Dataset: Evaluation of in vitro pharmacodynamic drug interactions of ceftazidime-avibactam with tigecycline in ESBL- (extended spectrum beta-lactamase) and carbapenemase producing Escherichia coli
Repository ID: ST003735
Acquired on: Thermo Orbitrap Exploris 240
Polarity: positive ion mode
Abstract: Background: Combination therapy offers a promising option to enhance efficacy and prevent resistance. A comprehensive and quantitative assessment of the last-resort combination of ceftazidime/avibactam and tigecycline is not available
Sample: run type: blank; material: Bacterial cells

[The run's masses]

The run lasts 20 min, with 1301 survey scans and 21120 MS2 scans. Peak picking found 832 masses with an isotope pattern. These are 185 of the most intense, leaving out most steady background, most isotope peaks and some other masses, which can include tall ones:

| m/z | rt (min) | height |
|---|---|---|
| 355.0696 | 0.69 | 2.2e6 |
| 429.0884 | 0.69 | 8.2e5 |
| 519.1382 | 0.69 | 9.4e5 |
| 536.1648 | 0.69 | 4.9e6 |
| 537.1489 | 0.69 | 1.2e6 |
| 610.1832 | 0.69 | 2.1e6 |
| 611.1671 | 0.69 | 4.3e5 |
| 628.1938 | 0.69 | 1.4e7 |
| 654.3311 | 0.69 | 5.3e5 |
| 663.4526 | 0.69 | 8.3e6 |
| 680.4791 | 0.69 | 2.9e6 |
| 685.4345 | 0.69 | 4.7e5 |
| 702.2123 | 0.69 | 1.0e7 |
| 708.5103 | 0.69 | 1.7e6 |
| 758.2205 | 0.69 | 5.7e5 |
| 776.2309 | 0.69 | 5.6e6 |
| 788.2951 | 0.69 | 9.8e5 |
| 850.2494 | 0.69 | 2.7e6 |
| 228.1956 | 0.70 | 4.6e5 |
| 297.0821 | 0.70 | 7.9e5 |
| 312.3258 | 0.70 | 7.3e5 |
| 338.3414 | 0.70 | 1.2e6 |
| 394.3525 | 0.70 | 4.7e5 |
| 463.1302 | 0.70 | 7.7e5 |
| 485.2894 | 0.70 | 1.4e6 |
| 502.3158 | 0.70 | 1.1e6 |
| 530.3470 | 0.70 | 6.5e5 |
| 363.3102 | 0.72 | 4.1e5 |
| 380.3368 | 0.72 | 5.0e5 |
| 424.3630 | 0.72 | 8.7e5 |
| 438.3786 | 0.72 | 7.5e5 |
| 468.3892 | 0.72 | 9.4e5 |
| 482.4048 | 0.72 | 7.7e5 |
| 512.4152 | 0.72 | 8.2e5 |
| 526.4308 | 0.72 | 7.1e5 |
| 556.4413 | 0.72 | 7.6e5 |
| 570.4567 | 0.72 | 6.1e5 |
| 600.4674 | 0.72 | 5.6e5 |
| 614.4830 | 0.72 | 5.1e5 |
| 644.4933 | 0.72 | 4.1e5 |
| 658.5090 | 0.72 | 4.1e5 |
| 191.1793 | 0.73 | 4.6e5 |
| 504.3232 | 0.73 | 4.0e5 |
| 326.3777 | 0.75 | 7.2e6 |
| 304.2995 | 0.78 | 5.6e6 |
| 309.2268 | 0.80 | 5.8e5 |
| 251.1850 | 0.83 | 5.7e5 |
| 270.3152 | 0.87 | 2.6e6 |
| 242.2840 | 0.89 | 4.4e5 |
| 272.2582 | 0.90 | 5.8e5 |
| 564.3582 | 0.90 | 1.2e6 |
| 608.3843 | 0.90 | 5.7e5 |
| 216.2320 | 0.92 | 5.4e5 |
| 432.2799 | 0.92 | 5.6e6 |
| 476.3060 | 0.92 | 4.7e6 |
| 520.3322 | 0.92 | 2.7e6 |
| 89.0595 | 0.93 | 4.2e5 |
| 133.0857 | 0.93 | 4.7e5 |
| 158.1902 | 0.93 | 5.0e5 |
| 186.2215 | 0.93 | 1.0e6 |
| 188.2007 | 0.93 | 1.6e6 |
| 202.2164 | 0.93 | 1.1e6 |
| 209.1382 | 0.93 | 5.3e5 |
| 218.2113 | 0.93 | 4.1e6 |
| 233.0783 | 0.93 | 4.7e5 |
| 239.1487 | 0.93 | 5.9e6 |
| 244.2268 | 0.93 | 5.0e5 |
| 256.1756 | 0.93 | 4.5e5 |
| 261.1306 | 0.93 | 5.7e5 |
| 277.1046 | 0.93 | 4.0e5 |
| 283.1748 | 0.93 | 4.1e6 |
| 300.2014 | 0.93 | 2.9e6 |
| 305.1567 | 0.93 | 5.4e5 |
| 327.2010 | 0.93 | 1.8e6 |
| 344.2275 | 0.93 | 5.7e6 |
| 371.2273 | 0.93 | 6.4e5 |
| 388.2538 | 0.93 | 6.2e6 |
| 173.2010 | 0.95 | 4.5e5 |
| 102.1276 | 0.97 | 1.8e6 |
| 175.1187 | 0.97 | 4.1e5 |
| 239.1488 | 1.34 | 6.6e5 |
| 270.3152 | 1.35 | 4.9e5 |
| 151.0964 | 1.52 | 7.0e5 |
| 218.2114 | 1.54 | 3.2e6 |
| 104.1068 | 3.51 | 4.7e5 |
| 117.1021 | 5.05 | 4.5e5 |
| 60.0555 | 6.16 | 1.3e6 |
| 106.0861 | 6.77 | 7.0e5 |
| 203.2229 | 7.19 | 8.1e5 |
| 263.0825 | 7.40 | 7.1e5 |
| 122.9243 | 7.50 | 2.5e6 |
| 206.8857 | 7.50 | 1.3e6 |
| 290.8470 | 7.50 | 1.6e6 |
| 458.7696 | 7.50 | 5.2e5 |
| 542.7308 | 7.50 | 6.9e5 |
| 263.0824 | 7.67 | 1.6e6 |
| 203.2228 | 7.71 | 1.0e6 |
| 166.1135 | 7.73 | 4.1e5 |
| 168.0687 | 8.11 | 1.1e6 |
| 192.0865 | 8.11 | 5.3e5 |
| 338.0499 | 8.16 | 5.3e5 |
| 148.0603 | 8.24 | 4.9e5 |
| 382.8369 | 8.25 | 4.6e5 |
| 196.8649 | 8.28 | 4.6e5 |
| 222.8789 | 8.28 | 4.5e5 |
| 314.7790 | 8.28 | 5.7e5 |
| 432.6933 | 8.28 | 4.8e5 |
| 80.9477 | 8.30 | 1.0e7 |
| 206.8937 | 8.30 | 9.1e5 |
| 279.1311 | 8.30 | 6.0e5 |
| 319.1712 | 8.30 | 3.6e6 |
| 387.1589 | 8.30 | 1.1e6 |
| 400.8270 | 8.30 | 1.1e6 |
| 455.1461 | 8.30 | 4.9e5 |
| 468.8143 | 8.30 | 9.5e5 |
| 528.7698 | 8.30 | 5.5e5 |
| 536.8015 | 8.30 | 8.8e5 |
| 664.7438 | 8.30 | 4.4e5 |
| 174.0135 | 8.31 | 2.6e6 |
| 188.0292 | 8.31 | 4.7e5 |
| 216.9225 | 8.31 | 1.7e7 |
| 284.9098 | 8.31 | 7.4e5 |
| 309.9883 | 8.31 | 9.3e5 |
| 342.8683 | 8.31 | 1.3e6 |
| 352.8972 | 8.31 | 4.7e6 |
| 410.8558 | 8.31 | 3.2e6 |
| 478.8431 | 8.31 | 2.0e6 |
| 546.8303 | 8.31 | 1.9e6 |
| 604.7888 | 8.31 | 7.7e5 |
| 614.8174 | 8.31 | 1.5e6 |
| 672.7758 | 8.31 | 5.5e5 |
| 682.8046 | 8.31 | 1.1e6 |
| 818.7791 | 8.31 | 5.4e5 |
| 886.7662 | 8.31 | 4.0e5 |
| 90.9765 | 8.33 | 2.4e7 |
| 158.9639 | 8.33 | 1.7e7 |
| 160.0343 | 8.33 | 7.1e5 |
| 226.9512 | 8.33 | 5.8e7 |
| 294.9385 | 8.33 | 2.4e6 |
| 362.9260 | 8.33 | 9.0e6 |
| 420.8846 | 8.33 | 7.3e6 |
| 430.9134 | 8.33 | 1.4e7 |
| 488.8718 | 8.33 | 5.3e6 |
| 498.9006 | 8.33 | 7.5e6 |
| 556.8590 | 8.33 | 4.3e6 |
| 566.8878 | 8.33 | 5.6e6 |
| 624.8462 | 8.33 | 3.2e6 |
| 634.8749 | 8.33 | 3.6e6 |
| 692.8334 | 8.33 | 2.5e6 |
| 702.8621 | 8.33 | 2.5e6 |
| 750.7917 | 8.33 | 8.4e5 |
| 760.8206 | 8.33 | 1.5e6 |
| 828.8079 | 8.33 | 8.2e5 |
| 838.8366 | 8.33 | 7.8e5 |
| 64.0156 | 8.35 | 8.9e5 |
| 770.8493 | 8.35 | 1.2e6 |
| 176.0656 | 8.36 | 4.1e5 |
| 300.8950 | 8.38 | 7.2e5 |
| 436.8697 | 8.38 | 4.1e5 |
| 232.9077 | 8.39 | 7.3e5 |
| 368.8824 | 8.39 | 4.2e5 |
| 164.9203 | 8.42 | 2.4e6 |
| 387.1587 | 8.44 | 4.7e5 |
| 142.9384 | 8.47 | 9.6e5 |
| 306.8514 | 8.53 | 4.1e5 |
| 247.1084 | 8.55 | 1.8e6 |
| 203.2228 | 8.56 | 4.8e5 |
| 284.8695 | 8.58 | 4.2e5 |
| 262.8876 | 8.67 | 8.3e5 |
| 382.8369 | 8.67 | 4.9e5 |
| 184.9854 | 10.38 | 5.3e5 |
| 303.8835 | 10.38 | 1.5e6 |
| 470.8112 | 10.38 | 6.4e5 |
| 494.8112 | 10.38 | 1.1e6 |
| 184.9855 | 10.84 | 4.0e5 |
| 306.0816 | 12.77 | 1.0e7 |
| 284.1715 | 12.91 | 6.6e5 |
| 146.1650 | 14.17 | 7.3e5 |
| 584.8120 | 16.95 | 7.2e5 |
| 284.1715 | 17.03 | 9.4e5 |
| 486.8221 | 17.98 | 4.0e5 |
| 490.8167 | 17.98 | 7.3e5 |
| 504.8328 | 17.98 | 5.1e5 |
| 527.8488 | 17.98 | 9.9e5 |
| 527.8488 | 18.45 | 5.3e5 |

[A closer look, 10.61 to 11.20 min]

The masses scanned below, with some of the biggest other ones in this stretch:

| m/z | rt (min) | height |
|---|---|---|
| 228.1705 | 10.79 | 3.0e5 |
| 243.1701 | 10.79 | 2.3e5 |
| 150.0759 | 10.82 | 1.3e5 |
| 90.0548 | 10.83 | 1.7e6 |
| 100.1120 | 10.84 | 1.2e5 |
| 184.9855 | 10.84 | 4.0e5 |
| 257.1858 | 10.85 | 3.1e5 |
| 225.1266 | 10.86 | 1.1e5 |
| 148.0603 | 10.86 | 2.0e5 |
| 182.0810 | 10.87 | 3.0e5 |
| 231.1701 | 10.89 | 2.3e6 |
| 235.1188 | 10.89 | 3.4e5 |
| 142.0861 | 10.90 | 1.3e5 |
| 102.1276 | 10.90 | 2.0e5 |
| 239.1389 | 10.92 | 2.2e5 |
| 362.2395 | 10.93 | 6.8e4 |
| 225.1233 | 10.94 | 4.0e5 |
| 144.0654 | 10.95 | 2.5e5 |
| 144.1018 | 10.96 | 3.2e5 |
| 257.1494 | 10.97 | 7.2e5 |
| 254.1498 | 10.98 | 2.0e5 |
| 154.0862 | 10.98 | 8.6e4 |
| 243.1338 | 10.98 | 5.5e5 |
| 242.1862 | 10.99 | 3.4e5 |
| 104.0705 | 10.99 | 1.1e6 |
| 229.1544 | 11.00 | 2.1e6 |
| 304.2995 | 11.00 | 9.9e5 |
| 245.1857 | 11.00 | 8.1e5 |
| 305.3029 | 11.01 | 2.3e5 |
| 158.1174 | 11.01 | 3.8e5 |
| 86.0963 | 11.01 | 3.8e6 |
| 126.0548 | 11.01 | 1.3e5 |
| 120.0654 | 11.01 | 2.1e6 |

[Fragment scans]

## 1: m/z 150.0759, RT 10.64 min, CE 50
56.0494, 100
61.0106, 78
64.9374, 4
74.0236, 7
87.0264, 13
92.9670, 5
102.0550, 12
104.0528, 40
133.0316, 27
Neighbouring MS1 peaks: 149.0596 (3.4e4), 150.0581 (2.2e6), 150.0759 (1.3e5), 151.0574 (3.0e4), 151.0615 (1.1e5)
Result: Ion C5H12NO4+, likely [M+H]+ of C5H11NO4; structure open. Some main peaks are unassigned, so the spectrum may be mixed. The spectrum may be mixed.

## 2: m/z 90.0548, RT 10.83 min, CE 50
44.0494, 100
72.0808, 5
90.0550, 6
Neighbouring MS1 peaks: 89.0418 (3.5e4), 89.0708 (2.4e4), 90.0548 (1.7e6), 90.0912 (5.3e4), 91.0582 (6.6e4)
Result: Ion formula C3H8NO2+; adduct and structure open. (p = 1.00).
Fragment ions:
44.0494 C2H6N+ (loss of CH2O2)
90.0550 precursor
Structure candidates for C3H7NO2 [M+H]+, most likely first:
26% Alanine, CC(N)C(=O)O
4% Sarcosine, CNCC(=O)O
4% beta-Alanine, NCCC(=O)O
66% not listed

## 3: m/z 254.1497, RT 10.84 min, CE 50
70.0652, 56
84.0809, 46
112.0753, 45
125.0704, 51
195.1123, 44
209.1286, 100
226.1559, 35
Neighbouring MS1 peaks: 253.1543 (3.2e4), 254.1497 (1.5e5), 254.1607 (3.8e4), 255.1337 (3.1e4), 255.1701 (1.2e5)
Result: Ion formula C12H20N3O3+; adduct and structure open. (p = 0.92). Class: Carboxylic acids and derivatives.
Fragment ions:
70.0652 C4H8N+ (loss of C8H12N2O3)
84.0809 C5H10N+ (loss of C7H10N2O3)
112.0753 C6H10NO+ (loss of C6H10N2O2)
125.0704 C6H9N2O+ (loss of C6H11NO2)
195.1123 C10H15N2O2+ (loss of C2H5NO)
209.1286 C11H17N2O2+ (loss of CH3NO)
226.1559 C11H20N3O2+ (loss of CO)

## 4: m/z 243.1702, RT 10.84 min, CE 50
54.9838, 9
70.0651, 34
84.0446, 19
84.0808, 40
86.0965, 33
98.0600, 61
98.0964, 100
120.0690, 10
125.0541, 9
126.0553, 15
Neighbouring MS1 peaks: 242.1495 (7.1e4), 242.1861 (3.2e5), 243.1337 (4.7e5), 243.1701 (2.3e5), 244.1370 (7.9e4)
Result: Ion formula C12H23N2O3+; adduct and structure open. (p = 0.96).
Fragment ions:
70.0651 C4H8N+ (loss of C8H15NO3)
84.0446 C4H6NO+ (loss of C8H17NO2)
84.0808 C5H10N+ (loss of C7H13NO3)
86.0965 C5H12N+ (loss of C7H11NO3)
98.0600 C5H8NO+ (loss of C7H15NO2)
98.0964 C6H12N+ (loss of C6H11NO3)
120.0690 C7H8N2+•
126.0553 C6H8NO2+ (loss of C6H15NO)

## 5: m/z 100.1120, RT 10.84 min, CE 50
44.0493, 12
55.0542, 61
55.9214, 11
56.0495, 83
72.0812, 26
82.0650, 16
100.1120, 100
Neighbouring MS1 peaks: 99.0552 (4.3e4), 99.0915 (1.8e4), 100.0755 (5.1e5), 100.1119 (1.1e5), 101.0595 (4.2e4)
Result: Ion C6H14N+, likely [M+H]+ of C6H13N; structure open. (p = 0.95).
Fragment ions:
44.0493 C2H6N+ (loss of C4H8)
55.0542 C4H7+ (loss of C2H7N)
56.0495 C3H6N+ (loss of C3H8)
72.0812 C4H10N+ (loss of C2H4)
100.1120 precursor
Structure candidates for C6H13N [M+H]+, most likely first:
28% Cyclohexylamine, NC1CCCCC1
72% not listed

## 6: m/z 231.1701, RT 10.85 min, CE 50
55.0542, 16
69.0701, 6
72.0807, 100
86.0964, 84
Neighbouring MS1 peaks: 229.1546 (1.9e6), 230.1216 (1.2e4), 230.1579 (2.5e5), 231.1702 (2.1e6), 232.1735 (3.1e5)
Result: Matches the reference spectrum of ValylIsoleucine. Formula C11H22N2O3, ion [M+H]+, structure CCC(C)C(NC(=O)C(N)C(C)C)C(=O)O. Stereochemistry is not determined.
Fragment ions:
55.0542 C4H7+ (loss of C7H16N2O3)
72.0807 C4H10N+ (loss of C7H13NO3)
86.0964 C5H12N+ (loss of C6H11NO3)

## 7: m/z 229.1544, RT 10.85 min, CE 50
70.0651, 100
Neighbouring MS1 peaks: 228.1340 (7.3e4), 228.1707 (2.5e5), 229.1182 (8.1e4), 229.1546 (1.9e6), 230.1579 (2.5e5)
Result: Ion formula C11H21N2O3+; adduct and structure open. (p = 0.93).
Fragment ions:
70.0651 C4H8N+ (loss of C7H13NO3)

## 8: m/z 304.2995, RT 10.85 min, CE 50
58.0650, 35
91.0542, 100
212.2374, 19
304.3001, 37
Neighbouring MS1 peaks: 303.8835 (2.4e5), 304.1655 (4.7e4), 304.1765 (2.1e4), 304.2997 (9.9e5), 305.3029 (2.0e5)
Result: Ion formula C21H38N+; adduct and structure open. (p = 1.00).
Fragment ions:
58.0650 C3H8N+
91.0542 C7H7+
212.2374 C14H30N+ (loss of C7H8)
304.3001 precursor

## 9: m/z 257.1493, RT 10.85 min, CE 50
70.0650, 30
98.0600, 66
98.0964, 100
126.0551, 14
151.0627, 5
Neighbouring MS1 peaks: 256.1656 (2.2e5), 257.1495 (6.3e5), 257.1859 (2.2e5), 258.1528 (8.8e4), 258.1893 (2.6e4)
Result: Ion C12H21N2O4+, likely [M+H]+ of C12H20N2O4; structure open. (p = 0.89). Class: Carboxylic acids and derivatives.
Fragment ions:
70.0650 C4H8N+ (loss of C8H13NO4)
98.0600 C5H8NO+ (loss of C7H13NO3)
98.0964 C6H12N+ (loss of C6H9NO4)
126.0551 C6H8NO2+ (loss of C6H13NO2)

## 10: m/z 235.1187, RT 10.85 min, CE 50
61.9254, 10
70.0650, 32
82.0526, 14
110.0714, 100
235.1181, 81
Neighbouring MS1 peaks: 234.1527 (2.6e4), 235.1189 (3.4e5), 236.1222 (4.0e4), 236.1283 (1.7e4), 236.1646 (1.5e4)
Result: Best structure, with high confidence: Cyclo(his-pro), O=C1C(Cc2cnc[nH]2)N=C(O)C2CCCN12 (C11H14N4O2, [M+H]+). (p = 0.96).
Fragment ions:
70.0650 C4H8N+ pyrrolinium (proline/pyrrolidine immonium)
110.0714 C5H8N3+ histidine immonium
235.1181 precursor
Structure candidates for C11H14N4O2 [M+H]+, most likely first:
96% Cyclo(his-pro), O=C1C(Cc2cnc[nH]2)N=C(O)C2CCCN12
4% not listed

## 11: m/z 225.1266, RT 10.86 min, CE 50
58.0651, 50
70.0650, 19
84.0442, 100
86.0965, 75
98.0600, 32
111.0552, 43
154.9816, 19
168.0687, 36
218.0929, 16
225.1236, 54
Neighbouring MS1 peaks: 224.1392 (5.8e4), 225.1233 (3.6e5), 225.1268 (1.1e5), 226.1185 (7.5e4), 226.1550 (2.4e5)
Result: Ranked ion formulas (unconfirmed): C8H21N2O3S+, score 0.87. The first would be C8H20N2O3S as [M+H]+. If C8H21N2O3S+: fragment formulas: 168.0687 C5H14NO3S+, 111.0552 C5H7N2O+, 98.0600 C5H8NO+, 86.0965 C5H12N+, 84.0442 C4H6NO+, 70.0650 C4H8N+, 58.0651 C3H8N+. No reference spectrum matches. The spectrum may be mixed.

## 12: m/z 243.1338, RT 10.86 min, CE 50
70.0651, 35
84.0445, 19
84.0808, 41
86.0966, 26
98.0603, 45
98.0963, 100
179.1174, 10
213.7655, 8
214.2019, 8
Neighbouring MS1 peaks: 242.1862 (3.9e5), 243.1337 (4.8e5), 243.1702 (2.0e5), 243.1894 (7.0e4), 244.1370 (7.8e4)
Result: Ion formula C11H19N2O4+; adduct and structure open. (p = 0.99).
Fragment ions:
70.0651 C4H8N+ (loss of C7H11NO4)
84.0445 C4H6NO+ (loss of C7H13NO3)
84.0808 C5H10N+ (loss of C6H9NO4)
86.0966 C5H12N+ (loss of C6H7NO4)
98.0603 C5H8NO+ (loss of C6H11NO3)
98.0963 C6H12N+ (loss of C5H7NO4)
179.1174 C10H15N2O+ (loss of CH2O2 + H2O)

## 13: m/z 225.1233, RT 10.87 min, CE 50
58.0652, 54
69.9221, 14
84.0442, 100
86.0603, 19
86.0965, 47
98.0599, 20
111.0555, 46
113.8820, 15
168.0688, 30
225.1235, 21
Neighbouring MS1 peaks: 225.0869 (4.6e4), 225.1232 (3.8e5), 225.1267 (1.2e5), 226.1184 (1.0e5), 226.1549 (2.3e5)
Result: Ion formula C11H17N2O3+; adduct and structure open. (p = 0.99).
Fragment ions:
58.0652 C3H8N+ (loss of C8H9NO3)
84.0442 C4H6NO+ (loss of C7H11NO2)
86.0603 C4H8NO+ (loss of C7H9NO2)
86.0965 C5H12N+ (loss of C6H5NO3)
98.0599 C5H8NO+ (loss of C6H9NO2)
111.0555 C5H7N2O+ (loss of C6H10O2)
225.1235 precursor

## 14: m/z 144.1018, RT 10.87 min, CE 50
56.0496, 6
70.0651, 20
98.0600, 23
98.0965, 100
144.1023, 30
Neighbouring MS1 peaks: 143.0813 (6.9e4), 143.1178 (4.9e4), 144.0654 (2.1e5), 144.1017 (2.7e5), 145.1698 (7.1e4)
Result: Ion formula C7H14NO2+; adduct and structure open. (p = 1.00).
Fragment ions:
56.0496 C3H6N+ (loss of C4H8O2)
70.0651 C4H8N+ (loss of C3H6O2)
98.0600 C5H8NO+ (loss of C2H6O)
98.0965 C6H12N+ (loss of CH2O2)
144.1023 precursor

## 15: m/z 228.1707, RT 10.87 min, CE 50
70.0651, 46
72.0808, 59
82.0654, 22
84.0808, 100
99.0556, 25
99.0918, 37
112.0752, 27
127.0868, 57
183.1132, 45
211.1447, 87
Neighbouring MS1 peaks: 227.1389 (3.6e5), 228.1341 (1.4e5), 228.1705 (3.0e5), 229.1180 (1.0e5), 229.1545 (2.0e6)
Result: Ion formula C11H22N3O2+; adduct and structure open. (p = 0.97).
Fragment ions:
70.0651 C4H8N+ (loss of C7H14N2O2)
72.0808 C4H10N+ (loss of C7H12N2O2)
82.0654 C5H8N+ (loss of C6H14N2O2)
84.0808 C5H10N+ (loss of C6H12N2O2)
99.0556 C4H7N2O+ (loss of C7H15NO)
99.0918 C5H11N2+ (loss of C6H11NO2)
112.0752 C6H10NO+ (loss of C5H12N2O)
127.0868 C6H11N2O+ (loss of C5H11NO)
183.1132 C9H15N2O2+ (loss of C2H7N)
211.1447 C11H19N2O2+ (loss of NH3)

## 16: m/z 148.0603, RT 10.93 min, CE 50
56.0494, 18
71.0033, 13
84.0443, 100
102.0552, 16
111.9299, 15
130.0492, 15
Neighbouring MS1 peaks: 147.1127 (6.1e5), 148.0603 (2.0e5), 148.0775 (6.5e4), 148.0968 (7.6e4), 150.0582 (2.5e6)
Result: Best structure, with high confidence: glutamic acid, NC(CCC(=O)O)C(=O)O (C5H9NO4, [M+H]+). (p = 0.91).
Fragment ions:
56.0494 C3H6N+ (loss of C2H4O4)
84.0443 C4H6NO+ (loss of CH2O2 + H2O)
102.0552 C4H8NO2+ (loss of CH2O2)
130.0492 C5H8NO3+ (loss of H2O)
Structure candidates for C5H9NO4 [M+H]+, most likely first:
91% glutamic acid, NC(CCC(=O)O)C(=O)O
9% not listed

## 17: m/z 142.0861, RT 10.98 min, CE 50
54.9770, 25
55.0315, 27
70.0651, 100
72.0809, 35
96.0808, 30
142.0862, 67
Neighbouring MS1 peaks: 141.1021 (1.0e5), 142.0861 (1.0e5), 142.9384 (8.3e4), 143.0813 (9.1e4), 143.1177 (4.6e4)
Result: Ion C7H12NO2+, likely [M+H]+ of C7H11NO2; structure open. (p = 0.89).
Fragment ions:
70.0651 C4H8N+ (loss of C3H4O2)
72.0809 C4H10N+ (loss of C3H2O2)
96.0808 C6H10N+ (loss of CH2O2)
142.0862 precursor

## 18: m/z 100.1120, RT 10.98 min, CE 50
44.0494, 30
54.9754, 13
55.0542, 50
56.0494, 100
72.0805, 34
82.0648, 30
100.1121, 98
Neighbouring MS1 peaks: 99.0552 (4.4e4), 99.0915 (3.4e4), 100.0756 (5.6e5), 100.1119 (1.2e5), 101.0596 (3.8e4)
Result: Ion C6H14N+, likely [M+H]+ of C6H13N; structure open. (p = 0.88) The spectrum may be mixed.
Fragment ions:
44.0494 C2H6N+ (loss of C4H8)
55.0542 C4H7+ (loss of C2H7N)
56.0494 C3H6N+ (loss of C3H8)
72.0805 C4H10N+ (loss of C2H4)
100.1121 precursor
Structure candidates for C6H13N [M+H]+, most likely first:
5% Cyclohexylamine, NC1CCCCC1
5% 4-Methylpiperidine, CC1CCNCC1
4% Hexamethyleneimine, C1CCCNCC1
86% not listed

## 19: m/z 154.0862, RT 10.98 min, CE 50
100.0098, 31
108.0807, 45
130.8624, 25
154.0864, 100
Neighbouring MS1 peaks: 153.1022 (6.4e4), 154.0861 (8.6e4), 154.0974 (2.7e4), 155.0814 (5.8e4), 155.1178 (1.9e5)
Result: Ion formula C8H12NO2+; adduct and structure open.

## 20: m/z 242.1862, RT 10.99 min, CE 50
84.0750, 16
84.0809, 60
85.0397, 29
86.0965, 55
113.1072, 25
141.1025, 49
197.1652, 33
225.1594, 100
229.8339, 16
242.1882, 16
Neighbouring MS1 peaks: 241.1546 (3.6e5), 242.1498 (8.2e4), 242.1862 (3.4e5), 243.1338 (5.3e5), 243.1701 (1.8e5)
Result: Ion C12H24N3O2+, likely [M+H]+ of C12H23N3O2; structure open. (p = 0.72).
Fragment ions:
84.0809 C5H10N+ (loss of C7H14N2O2)
85.0397 C3H5N2O+ (loss of C9H19NO)
86.0965 C5H12N+ (loss of C7H12N2O2)
113.1072 C6H13N2+ (loss of C6H11NO2)
141.1025 C7H13N2O+ (loss of C5H11NO)
197.1652 C11H21N2O+ (loss of CH3NO)
225.1594 C12H21N2O2+ (loss of NH3)
242.1882 precursor
Structure candidates for C12H23N3O2 [M+H]+, most likely first:
34% 3-(4-aminobutyl)-6-(2-methylpropyl)piperazine-2,5-dione, CC(C)CC1NC(=O)C(CCCCN)NC1=O
12% 3-(4-aminobutyl)-6-[(2S)-butan-2-yl]piperazine-2,5-dione, CCC(C)C1NC(=O)C(CCCCN)NC1=O (in silico)
54% not listed

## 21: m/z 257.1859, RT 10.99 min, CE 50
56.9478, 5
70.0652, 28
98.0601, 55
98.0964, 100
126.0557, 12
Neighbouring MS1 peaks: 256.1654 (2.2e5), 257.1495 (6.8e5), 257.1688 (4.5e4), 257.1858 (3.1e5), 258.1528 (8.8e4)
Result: Ion formula probably C13H25N2O3+. (p = 0.83) The spectrum may be mixed.
Fragment ions:
70.0652 C4H8N+ (loss of C9H17NO3)
98.0601 C5H8NO+ (loss of C8H17NO2)
98.0964 C6H12N+ (loss of C7H13NO3)
126.0557 C6H8NO2+ (loss of C7H17NO)

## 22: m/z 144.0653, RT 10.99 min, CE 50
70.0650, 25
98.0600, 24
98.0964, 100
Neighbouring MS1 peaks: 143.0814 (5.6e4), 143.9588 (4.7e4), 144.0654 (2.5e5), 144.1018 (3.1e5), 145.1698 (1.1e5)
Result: Ion C6H10NO3+, likely [M+H]+ of C6H9NO3; structure open. Some main peaks are unassigned, so the spectrum may be mixed. The spectrum may be mixed.

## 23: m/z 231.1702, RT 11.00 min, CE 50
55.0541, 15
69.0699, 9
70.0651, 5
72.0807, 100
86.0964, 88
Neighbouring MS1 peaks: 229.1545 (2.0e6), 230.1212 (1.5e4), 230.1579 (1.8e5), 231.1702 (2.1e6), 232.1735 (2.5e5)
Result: [M+H]+ of C11H22N2O3; a weak lead is ValylIsoleucine, CCC(C)C(NC(=O)C(N)C(C)C)C(=O)O or something close to it. (p = 0.55).
Fragment ions:
55.0541 C4H7+ (loss of C7H16N2O3)
69.0699 C5H9+ (loss of C6H14N2O3)
70.0651 C4H8N+ (loss of C7H15NO3)
72.0807 C4H10N+ (loss of C7H13NO3)
86.0964 C5H12N+ (loss of C6H11NO3)

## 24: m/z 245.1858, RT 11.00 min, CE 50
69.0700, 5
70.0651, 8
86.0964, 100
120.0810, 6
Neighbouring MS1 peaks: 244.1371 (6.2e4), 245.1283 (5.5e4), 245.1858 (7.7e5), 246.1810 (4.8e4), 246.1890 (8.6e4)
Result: [M+H]+ of C12H24N2O3; a weak lead is H-Leu-Ile-OH, CCC(C)C(NC(=O)C(N)CC(C)C)C(=O)O or something close to it. (p = 0.57).
Fragment ions:
69.0700 C5H9+ (loss of C7H16N2O3)
70.0651 C4H8N+ (loss of C8H17NO3)
86.0964 C5H12N+ (loss of C7H13NO3)
120.0810 C8H10N+

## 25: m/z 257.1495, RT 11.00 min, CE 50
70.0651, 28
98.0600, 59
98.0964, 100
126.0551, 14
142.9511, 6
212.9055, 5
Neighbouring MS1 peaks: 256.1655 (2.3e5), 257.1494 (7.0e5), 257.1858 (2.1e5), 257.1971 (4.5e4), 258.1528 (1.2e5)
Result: Ion C12H21N2O4+, likely [M+H]+ of C12H20N2O4; structure open. (p = 0.75).
Fragment ions:
70.0651 C4H8N+ (loss of C8H13NO4)
98.0600 C5H8NO+ (loss of C7H13NO3)
98.0964 C6H12N+ (loss of C6H9NO4)
126.0551 C6H8NO2+ (loss of C6H13NO2)
Structure candidates for C12H20N2O4 [M+H]+, most likely first:
10% CCC(C)C(NC(=O)CN1CCCC1=O)C(=O)O
6% CC(C)CC(NC(=O)C1CCCN1C=O)C(=O)O (in silico)
5% CCC(C)C(NC(=O)C1CCCN1C=O)C(=O)O (in silico)
3% CC(C)CC(NC(=O)CN1CCCC1=O)C(=O)O
76% not listed

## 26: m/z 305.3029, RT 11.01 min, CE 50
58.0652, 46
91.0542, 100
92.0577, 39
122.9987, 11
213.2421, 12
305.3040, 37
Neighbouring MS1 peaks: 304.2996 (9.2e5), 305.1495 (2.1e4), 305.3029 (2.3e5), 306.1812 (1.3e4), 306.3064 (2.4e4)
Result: Benzododecinium, CCCCCCCCCCCC[N+](C)(C)Cc1ccccc1 or a close isomer (C21H38N, [M]+). What was isolated is the M+1 isotope of that ion. (p = 0.90)

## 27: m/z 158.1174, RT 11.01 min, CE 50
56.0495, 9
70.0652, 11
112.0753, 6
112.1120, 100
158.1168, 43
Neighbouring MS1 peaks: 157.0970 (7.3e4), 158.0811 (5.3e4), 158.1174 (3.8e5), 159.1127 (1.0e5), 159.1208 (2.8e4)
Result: Ion C8H16NO2+, likely [M+H]+ of C8H15NO2; structure open. (p = 0.81).
Fragment ions:
56.0495 C3H6N+ (loss of C5H10O2)
70.0652 C4H8N+ (loss of C4H8O2)
112.0753 C6H10NO+ (loss of C2H6O)
112.1120 C7H14N+ (loss of CH2O2)
158.1168 precursor

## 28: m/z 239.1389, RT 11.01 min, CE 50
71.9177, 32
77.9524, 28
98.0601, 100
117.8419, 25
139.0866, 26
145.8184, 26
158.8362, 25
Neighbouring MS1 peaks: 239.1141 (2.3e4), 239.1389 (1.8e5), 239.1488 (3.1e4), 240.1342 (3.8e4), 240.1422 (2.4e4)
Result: Ion formula C12H19N2O3+; adduct and structure open. A better scan would help confirm this. Some main peaks are unassigned, so the spectrum may be mixed.

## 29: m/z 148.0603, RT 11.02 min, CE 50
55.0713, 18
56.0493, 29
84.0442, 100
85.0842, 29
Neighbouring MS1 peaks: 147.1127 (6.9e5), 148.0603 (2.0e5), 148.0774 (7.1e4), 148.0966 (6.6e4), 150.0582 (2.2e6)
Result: Ion C5H10NO4+, likely [M+H]+ of C5H9NO4; structure open. (p = 0.82). Class: Carboxylic acids and derivatives.
Fragment ions:
56.0493 C3H6N+ (loss of C2H4O4)
84.0442 C4H6NO+ (loss of CH2O2 + H2O)
Structure candidates for C5H9NO4 [M+H]+, most likely first:
32% glutamic acid, NC(CCC(=O)O)C(=O)O
6% 4-Hydroxyglutamate semialdehyde, NC(CC(O)C=O)C(=O)O
3% 2-amino-3-(3-hydroxyoxiran-2-yl)propanoic acid, NC(CC1OC1O)C(=O)O
59% not listed

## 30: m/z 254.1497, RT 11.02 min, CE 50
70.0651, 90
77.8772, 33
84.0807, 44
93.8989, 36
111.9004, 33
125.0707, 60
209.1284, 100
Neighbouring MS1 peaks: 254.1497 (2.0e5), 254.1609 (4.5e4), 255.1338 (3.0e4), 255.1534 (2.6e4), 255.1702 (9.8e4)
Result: Ion formula probably C12H20N3O3+. (p = 0.54).
Fragment ions:
70.0651 C4H8N+ (loss of C8H12N2O3)
84.0807 C5H10N+ (loss of C7H10N2O3)
125.0707 C6H9N2O+ (loss of C6H11NO2)
209.1284 C11H17N2O2+ (loss of CH3NO)

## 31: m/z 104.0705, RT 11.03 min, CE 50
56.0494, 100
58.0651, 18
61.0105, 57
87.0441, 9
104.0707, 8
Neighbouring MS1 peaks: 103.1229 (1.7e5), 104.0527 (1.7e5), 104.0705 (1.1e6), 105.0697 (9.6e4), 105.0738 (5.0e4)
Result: Ion C4H10NO2+, likely [M+H]+ of C4H9NO2; structure open. (p = 0.86).
Fragment ions:
56.0494 C3H6N+ (loss of CH4O2)
58.0651 C3H8N+ (loss of CH2O2)
87.0441 C4H7O2+ (loss of NH3)
104.0707 precursor
Structure candidates for C4H9NO2 [M+H]+, most likely first:
11% (3-aminooxetan-3-yl)methanol, NC1(CO)COC1
89% not listed

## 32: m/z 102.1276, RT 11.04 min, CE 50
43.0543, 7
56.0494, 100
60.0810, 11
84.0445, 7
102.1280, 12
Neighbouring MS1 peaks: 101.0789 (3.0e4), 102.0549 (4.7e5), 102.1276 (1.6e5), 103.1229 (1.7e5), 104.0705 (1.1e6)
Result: Ion C6H16N+, likely [M+H]+ of C6H15N; structure open. The spectrum may be mixed.

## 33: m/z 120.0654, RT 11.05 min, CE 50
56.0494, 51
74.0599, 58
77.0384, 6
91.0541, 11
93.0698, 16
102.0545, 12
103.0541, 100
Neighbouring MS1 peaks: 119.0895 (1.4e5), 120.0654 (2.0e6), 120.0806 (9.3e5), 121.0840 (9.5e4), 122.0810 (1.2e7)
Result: Ion formula C4H10NO3+; adduct and structure open.

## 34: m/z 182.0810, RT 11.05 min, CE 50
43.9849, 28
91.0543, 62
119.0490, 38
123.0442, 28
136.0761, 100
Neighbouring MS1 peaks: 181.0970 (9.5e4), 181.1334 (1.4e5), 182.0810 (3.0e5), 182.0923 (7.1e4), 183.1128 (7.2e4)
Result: Ion C9H12NO3+, likely [M+H]+ of C9H11NO3; structure open. (p = 0.79).
Fragment ions:
91.0543 C7H7+ (loss of C2H5NO3)
119.0490 C8H7O+ (loss of CH5NO2)
123.0442 C7H7O2+ (loss of C2H5NO)
136.0761 C8H10NO+ (loss of CH2O2)
Structure candidates for C9H11NO3 [M+H]+, most likely first:
32% Tyrosine, NC(Cc1ccc(O)cc1)C(=O)O
3% 3-Hydroxyphenylalanine, NC(Cc1cccc(O)c1)C(=O)O
3% o-Tyrosine, NC(Cc1ccccc1O)C(=O)O
62% not listed

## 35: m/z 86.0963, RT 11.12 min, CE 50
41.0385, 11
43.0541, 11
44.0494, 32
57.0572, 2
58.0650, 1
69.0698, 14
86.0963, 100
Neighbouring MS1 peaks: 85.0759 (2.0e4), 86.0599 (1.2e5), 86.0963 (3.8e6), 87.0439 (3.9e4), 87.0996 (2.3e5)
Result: Ion formula C5H12N+; adduct and structure open. Possibly formed in the source. (p = 1.00).
Fragment ions:
41.0385 C3H5+ (loss of C2H7N)
43.0541 C3H7+ (loss of C2H5N)
44.0494 C2H6N+ (loss of C3H6)
58.0650 C3H8N+ (loss of C2H4)
69.0698 C5H9+ (loss of NH3)
86.0963 precursor

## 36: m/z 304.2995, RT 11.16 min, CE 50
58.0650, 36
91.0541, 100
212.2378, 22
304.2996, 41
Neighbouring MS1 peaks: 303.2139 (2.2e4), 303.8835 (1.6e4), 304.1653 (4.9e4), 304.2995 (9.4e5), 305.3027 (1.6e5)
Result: Benzododecinium, CCCCCCCCCCCC[N+](C)(C)Cc1ccccc1 or a close isomer (C21H38N, [M]+). (p = 0.97).
Fragment ions:
58.0650 C3H8N+
91.0541 C7H7+
212.2378 C14H30N+ (loss of C7H8)
304.2996 precursor

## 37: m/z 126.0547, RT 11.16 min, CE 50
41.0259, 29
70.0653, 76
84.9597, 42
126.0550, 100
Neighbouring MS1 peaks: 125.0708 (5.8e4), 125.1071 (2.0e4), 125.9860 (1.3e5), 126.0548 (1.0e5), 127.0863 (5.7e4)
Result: Ion formula C6H8NO2+; adduct and structure open. (p = 0.95).
Fragment ions:
70.0653 C4H8N+ (loss of C2O2)
126.0550 precursor

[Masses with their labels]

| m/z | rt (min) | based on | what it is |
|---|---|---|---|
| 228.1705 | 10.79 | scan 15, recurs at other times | C11H22N3O2+ (perhaps background, or a peak's tail) |
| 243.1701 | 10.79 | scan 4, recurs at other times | C12H23N2O3+ (perhaps background, or a peak's tail) |
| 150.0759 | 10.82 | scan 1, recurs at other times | probably C5H11NO4 [M+H]+ (the spectrum may be mixed) (perhaps background, or a peak's tail) |
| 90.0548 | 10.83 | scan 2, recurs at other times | C3H8NO2+ (perhaps background, or a peak's tail) |
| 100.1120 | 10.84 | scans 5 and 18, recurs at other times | probably C6H13N [M+H]+ (perhaps background, or a peak's tail) |
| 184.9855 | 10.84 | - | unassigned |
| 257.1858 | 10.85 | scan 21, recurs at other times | tentatively C13H25N2O3+ (the spectrum may be mixed) (perhaps background, or a peak's tail) |
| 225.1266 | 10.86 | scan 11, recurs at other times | unassigned (perhaps background, or a peak's tail) |
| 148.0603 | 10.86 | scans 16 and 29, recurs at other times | glutamic acid, C5H9NO4 [M+H]+ (perhaps background, or a peak's tail) |
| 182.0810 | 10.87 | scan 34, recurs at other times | probably C9H11NO3 [M+H]+ (perhaps background, or a peak's tail) |
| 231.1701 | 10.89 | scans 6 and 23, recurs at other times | putatively ValylIsoleucine or an isomer, C11H22N2O3 [M+H]+ (perhaps background, or a peak's tail) |
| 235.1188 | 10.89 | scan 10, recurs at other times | Cyclo(his-pro), C11H14N4O2 [M+H]+ (perhaps background, or a peak's tail) |
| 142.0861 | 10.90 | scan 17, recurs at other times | probably C7H11NO2 [M+H]+ (perhaps background, or a peak's tail) |
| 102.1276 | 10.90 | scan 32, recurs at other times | probably C6H15N [M+H]+ (the spectrum may be mixed) (perhaps background, or a peak's tail) |
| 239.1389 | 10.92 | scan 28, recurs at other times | probably C12H19N2O3+ (the spectrum may be mixed) (perhaps background, or a peak's tail) |
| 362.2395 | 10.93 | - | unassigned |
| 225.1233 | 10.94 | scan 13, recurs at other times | C11H17N2O3+ (perhaps background, or a peak's tail) |
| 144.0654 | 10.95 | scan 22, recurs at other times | probably C6H9NO3 [M+H]+ (the spectrum may be mixed) (perhaps background, or a peak's tail) |
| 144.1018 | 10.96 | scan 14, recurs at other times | C7H14NO2+ (perhaps background, or a peak's tail) |
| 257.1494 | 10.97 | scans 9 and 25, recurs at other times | probably C12H20N2O4 [M+H]+ (perhaps background, or a peak's tail) |
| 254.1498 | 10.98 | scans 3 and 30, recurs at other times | C12H20N3O3+ (perhaps background, or a peak's tail) |
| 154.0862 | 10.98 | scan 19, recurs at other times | probably C8H12NO2+ (perhaps background, or a peak's tail) |
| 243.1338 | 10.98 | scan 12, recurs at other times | C11H19N2O4+ (perhaps background, or a peak's tail) |
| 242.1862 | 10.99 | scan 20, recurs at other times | probably C12H23N3O2 [M+H]+ (perhaps background, or a peak's tail) |
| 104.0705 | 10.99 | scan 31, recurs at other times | probably C4H9NO2 [M+H]+ (perhaps background, or a peak's tail) |
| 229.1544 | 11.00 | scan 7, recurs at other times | C11H21N2O3+ (perhaps background, or a peak's tail) |
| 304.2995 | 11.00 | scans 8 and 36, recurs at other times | Benzododecinium or an isomer, C21H38N [M]+, usually a lab contaminant (perhaps background, or a peak's tail) |
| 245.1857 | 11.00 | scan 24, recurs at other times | tentatively H-Leu-Ile-OH or an isomer, C12H24N2O3 [M+H]+ (perhaps background, or a peak's tail) |
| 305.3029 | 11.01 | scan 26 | perhaps an isotope peak of C21H38N+ |
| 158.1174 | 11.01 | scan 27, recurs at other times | probably C8H15NO2 [M+H]+ (perhaps background, or a peak's tail) |
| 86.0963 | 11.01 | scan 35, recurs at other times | C5H12N+ (perhaps background, or a peak's tail) |
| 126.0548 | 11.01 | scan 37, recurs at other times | C6H8NO2+ (perhaps background, or a peak's tail) |
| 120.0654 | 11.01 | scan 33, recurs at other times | probably C4H10NO3+ (perhaps background, or a peak's tail) |